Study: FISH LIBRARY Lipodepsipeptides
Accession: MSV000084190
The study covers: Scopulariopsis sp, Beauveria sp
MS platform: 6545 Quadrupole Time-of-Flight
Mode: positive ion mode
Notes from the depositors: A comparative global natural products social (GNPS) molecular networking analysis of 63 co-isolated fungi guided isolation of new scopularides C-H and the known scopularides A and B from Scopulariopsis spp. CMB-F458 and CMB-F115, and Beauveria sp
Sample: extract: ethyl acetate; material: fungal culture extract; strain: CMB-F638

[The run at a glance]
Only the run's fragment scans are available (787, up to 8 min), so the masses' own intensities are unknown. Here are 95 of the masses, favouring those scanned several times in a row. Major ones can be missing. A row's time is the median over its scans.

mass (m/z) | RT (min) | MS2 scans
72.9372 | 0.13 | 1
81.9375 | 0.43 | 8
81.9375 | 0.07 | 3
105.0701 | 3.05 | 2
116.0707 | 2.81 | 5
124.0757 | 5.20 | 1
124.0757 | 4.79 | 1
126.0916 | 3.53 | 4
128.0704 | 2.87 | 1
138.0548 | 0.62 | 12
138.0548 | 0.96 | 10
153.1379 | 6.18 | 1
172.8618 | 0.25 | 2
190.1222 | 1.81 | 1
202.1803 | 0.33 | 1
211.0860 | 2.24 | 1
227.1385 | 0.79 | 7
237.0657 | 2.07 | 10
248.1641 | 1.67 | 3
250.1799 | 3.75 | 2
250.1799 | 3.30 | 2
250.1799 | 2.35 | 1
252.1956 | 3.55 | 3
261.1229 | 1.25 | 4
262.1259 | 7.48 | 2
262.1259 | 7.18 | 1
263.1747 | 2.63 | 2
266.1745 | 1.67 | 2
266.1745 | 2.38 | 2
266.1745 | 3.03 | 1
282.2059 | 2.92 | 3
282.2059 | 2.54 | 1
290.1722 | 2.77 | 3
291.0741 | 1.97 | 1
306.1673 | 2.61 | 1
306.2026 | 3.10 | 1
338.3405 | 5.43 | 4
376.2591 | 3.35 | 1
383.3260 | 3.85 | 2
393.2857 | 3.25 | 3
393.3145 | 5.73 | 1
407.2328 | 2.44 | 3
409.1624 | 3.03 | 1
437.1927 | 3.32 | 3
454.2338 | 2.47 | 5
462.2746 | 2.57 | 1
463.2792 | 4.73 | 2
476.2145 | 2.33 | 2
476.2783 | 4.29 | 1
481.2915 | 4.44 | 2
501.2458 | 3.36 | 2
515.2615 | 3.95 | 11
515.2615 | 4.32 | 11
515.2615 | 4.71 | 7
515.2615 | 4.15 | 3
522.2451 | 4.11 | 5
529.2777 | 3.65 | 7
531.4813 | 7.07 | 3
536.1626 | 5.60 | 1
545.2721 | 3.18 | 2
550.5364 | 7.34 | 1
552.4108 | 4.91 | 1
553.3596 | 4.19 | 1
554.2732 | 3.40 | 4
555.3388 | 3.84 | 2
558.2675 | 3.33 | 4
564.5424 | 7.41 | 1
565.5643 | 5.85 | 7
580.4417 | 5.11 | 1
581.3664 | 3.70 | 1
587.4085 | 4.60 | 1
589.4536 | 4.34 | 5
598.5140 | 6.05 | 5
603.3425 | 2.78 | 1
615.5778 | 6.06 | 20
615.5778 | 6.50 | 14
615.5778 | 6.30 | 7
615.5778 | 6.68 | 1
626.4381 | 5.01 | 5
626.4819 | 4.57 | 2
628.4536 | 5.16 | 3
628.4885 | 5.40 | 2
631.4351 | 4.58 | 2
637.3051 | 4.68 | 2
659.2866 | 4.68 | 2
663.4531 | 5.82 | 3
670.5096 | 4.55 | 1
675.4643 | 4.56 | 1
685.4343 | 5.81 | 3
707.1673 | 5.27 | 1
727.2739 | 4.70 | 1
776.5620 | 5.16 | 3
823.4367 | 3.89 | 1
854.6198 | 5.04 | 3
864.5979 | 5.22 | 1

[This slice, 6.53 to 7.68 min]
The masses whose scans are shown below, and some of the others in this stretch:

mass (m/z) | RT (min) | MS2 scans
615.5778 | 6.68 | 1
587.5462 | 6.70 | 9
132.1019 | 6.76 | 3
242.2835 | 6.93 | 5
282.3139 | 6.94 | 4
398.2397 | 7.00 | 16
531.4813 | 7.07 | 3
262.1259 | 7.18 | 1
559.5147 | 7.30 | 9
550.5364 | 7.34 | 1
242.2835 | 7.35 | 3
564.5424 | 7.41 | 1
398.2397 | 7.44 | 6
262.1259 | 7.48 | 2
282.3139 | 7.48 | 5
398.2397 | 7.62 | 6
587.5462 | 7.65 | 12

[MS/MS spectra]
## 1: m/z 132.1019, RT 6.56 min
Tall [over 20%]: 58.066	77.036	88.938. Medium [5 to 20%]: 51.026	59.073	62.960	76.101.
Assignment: The ion is C6H14NO2+. A better scan would help confirm this. Confidence 0.96.
Candidates, with the chance of each: Beta-alanine betaine, C[N+](C)(C)CCC(=O)[O-] as [M]+, p=23% | Alanine betaine, CC(C(=O)[O-])[N+](C)(C)C as [M+H]+, p=6% | (3-hydroxy-2-oxopropyl)-trimethylazanium, C[N+](C)(C)CC(=O)CO as [M]+, p=5% | (2-methoxy-2-oxoethyl)-trimethylazanium, COC(=O)C[N+](C)(C)C as [M]+, p=4% | something else, p=62%

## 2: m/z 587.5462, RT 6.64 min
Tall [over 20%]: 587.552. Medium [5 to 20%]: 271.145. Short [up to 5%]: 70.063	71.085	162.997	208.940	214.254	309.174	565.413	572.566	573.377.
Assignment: Fragments with one fitting formula: 71.085 C5H11+, 70.063 C4H8N+. Possible markers: 70.063 (proline immonium). Formula: undetermined. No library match.

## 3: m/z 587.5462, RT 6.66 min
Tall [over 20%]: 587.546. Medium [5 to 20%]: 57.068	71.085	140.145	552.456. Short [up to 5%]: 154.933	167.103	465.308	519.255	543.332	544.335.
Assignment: Fragments with one fitting formula: 71.085 C5H11+, 57.068 C4H9+. Formula: undetermined. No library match.

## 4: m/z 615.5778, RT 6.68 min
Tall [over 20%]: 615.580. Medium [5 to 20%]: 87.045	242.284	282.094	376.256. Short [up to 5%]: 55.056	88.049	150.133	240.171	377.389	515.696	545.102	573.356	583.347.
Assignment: Fragments with one fitting formula: 87.045 C4H7O2+, 55.056 C4H7+. Formula: undetermined. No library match.

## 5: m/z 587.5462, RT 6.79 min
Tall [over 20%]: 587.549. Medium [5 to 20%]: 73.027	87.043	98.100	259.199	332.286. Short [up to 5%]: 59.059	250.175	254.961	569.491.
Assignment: Fragments with one fitting formula: 87.043 C4H7O2+, 73.027 C3H5O2+, 59.059 C2H7N2+. Formula: undetermined. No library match.

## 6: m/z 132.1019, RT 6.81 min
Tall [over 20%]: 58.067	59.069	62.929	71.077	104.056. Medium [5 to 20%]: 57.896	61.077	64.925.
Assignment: The ion is C6H14NO2+. A better scan would help confirm this. Much of the strong signal is not assigned to this ion.

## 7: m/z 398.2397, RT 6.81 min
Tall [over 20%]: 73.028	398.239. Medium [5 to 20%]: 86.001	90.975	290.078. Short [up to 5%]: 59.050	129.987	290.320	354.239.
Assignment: Fragments with one fitting formula: 73.028 C3H5O2+, 59.050 C3H7O+. Formula: undetermined. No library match.

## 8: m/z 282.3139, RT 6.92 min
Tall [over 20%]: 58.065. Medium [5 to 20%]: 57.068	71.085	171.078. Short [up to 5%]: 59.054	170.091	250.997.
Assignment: Best ion formula, uncertain: C19H40N+. A better scan would help confirm this. Confidence 0.90.

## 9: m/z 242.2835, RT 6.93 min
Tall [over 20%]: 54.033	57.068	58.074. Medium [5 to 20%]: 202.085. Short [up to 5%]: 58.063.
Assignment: The ion is C16H36N+.

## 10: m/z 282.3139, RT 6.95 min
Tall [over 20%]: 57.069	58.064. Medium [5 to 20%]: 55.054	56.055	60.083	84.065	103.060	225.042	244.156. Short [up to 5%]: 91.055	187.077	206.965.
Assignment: The ion is C19H40N+. A better scan would help confirm this. Confidence 0.90.

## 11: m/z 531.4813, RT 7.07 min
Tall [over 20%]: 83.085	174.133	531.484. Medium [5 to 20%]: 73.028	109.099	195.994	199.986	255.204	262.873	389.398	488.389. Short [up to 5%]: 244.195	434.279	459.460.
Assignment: Fragments with one fitting formula: 83.085 C6H11+, 73.028 C3H5O2+. Formula: undetermined. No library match.

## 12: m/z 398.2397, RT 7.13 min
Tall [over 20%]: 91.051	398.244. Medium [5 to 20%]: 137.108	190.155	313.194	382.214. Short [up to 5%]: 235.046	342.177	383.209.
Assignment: Losses from the precursor: C4H8 to 342.177. Fragments with one fitting formula: 137.108 C8H13N2+. Candidate ion formulas, none certain: C23H32N3O3+, score 0.09. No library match.

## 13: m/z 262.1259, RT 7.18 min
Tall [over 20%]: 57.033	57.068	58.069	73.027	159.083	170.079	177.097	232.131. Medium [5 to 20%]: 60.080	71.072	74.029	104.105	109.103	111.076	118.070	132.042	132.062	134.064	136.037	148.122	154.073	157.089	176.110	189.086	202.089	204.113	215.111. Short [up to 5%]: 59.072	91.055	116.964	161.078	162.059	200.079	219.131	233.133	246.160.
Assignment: Fragments with one fitting formula: 109.103 C8H13+, 104.105 C5H14NO+, 73.027 C3H5O2+, 57.068 C4H9+, 57.033 C3H5O+. Possible markers: 104.105 (choline). Formula: undetermined. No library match.

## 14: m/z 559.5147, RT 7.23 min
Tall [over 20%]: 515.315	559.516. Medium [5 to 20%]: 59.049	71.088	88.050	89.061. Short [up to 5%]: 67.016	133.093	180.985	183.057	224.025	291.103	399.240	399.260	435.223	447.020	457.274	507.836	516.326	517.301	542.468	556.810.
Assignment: Fragments with one fitting formula: 89.061 C4H9O2+, 59.049 C3H7O+. Possible markers: 89.061 (polyethylene glycol unit). Formula: undetermined. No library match.

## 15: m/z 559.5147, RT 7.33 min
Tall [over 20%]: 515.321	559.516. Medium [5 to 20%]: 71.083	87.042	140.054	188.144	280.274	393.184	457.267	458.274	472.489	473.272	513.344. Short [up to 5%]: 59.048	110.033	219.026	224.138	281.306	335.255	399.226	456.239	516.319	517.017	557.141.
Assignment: Fragments with one fitting formula: 110.033 C4H4N3O+, 87.042 C4H7O2+, 59.048 C3H7O+. Formula: undetermined. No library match.

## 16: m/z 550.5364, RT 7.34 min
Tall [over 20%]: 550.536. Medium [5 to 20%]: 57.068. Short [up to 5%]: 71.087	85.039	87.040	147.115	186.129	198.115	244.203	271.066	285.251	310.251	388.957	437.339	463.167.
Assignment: Fragments with one fitting formula: 85.039 C3H5N2O+, 71.087 C5H11+, 57.068 C4H9+. Candidate ion formulas, none certain: C39H68N+, score 0.24. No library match.

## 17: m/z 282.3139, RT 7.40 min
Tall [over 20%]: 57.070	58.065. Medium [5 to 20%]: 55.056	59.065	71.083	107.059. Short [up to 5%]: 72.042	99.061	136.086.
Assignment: The ion is C19H40N+. A better scan would help confirm this. Confidence 0.94.

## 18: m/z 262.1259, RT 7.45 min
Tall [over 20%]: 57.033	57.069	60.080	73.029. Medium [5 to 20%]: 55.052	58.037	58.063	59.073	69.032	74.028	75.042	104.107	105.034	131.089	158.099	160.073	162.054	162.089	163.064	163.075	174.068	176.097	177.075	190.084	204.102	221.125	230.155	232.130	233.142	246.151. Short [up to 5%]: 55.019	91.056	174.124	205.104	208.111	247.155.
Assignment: Fragments with one fitting formula: 104.107 C5H14NO+, 60.080 C3H10N+, 58.063 C3H8N+, 57.069 C4H9+, 57.033 C3H5O+. Candidate ion formulas, none certain: C11H20NO6+, score 0.34. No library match.

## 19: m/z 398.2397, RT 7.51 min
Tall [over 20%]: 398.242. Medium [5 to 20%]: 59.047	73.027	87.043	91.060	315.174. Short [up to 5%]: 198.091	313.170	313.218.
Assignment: Fragments with one fitting formula: 87.043 C4H7O2+, 73.027 C3H5O2+, 59.047 C3H7O+. Formula: undetermined. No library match.

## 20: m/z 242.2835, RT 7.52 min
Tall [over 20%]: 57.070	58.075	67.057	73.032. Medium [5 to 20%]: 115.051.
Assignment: The ion is C16H36N+. Much of the strong signal is not assigned to this ion.

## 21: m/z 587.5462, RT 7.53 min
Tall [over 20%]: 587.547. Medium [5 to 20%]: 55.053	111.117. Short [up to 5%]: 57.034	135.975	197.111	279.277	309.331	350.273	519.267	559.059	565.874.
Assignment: Fragments with one fitting formula: 111.117 C8H15+, 57.034 C3H5O+, 55.053 C4H7+. Formula: undetermined. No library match.

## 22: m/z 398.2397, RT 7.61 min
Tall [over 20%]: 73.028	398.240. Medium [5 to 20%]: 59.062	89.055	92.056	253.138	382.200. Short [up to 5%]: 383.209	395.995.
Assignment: Fragments with one fitting formula: 73.028 C3H5O2+, 59.062 C2H7N2+. Formula: undetermined. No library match.

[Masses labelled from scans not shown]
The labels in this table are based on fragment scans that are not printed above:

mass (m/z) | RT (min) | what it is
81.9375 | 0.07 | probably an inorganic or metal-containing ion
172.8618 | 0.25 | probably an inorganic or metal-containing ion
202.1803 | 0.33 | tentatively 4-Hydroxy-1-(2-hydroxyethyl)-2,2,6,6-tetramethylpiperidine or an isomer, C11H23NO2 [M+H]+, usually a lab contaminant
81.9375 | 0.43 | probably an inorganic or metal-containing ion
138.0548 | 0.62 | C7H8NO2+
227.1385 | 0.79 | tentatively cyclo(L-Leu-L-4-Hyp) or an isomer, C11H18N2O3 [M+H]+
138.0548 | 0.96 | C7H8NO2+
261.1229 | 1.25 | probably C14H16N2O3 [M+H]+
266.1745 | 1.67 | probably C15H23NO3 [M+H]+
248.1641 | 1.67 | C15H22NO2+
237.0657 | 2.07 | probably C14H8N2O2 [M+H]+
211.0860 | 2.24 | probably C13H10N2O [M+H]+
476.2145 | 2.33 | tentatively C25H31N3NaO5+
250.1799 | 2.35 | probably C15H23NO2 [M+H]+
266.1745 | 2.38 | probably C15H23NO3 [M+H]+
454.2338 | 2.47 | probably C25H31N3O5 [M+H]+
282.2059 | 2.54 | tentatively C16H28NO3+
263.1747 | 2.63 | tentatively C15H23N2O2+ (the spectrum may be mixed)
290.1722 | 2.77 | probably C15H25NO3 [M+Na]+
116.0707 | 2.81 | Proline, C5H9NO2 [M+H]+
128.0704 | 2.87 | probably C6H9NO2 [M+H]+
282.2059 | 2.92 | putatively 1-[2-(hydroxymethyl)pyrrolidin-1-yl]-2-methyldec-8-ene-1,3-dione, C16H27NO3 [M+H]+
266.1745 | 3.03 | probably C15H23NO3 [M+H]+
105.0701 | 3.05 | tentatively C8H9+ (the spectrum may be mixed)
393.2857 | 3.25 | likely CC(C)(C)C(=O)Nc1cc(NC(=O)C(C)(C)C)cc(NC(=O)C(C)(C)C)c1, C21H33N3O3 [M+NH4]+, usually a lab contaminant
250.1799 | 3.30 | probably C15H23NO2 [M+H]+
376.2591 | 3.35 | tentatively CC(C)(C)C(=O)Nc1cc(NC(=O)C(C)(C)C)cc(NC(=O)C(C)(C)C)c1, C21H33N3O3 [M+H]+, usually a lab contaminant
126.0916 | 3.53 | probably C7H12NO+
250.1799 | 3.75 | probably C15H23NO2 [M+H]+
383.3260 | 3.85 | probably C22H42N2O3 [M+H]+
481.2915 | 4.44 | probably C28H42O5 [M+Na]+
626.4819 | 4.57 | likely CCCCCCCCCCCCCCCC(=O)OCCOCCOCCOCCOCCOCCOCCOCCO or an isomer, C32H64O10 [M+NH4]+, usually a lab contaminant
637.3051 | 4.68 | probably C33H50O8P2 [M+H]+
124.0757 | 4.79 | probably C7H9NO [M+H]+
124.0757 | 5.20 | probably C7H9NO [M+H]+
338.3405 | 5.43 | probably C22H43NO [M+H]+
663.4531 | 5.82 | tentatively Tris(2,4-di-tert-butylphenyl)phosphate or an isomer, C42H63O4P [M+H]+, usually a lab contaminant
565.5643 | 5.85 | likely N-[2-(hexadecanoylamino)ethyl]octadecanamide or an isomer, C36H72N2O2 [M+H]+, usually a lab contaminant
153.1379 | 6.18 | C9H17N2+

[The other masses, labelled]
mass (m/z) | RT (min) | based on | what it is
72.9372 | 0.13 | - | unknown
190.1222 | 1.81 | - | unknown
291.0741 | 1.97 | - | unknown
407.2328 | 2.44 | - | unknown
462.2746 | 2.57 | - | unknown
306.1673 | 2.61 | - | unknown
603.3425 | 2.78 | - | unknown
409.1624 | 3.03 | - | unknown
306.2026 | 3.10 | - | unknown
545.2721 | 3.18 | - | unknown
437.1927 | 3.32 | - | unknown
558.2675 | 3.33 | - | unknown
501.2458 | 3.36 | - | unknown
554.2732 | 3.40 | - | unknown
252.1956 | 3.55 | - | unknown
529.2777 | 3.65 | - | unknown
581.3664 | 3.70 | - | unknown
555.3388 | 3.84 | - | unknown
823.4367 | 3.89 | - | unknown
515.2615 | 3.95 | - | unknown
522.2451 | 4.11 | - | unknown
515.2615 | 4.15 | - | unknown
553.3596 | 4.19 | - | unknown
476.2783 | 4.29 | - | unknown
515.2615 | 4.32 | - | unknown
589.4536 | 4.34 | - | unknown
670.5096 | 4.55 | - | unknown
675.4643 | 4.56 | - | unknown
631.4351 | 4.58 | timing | probably [M+Na]+ of the molecule that gives 626.4819 (C32H64O10), usually a lab contaminant
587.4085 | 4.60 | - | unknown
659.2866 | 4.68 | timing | probably [M+Na]+ of the molecule that gives 637.3051 (C33H50O8P2)
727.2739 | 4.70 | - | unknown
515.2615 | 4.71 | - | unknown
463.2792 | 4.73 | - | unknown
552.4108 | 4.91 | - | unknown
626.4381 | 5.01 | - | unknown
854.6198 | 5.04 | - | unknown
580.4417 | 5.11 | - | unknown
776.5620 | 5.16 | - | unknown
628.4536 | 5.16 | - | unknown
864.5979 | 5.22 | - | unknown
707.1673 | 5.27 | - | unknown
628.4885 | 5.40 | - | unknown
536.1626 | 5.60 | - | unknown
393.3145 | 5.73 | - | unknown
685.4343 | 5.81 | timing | probably [M+Na]+ of the molecule that gives 663.4531 (tentatively Tris(2,4-di-tert-butylphenyl)phosphate or an isomer), usually a lab contaminant
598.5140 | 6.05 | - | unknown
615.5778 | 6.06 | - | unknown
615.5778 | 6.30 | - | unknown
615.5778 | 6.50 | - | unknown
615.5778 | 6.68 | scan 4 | unknown
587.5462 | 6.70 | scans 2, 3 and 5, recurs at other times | unknown (perhaps background, or a peak's tail)
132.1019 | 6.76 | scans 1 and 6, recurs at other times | probably C6H14NO2+ (perhaps background, or a peak's tail)
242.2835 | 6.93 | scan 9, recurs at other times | probably C16H36N+ (perhaps background, or a peak's tail)
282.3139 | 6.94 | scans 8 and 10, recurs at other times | tentatively C19H40N+ (perhaps background, or a peak's tail)
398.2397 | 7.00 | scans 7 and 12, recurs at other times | unknown (perhaps background, or a peak's tail)
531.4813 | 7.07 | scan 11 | unknown
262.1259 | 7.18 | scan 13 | unknown
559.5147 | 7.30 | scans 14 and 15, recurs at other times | unknown (perhaps background, or a peak's tail)
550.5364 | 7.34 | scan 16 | unknown
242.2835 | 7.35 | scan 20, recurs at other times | probably C16H36N+ (the spectrum may be mixed) (perhaps background, or a peak's tail)
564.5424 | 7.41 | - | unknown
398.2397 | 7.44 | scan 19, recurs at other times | unknown (perhaps background, or a peak's tail)
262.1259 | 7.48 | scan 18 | unknown
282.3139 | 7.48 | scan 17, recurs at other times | probably C19H40N+ (perhaps background, or a peak's tail)
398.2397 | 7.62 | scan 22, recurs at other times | unknown (perhaps background, or a peak's tail)
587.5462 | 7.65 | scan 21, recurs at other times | unknown (perhaps background, or a peak's tail)

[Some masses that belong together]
- At 4.57 min, 2 masses probably come from one molecule, likely CCCCCCCCCCCCCCCC(=O)OCCOCCOCCOCCOCCOCCOCCOCCO or an isomer (C32H64O10), usually a lab contaminant: 626.4819 [M+NH4]+ and 631.4351 [M+Na]+.
- At 4.68 min, 2 masses probably come from one molecule, C33H50O8P2: 637.3051 [M+H]+ and 659.2866 [M+Na]+.
- At 5.82 min, 2 masses probably come from one molecule, tentatively Tris(2,4-di-tert-butylphenyl)phosphate or an isomer (C42H63O4P), usually a lab contaminant: 663.4531 [M+H]+ and 685.4343 [M+Na]+.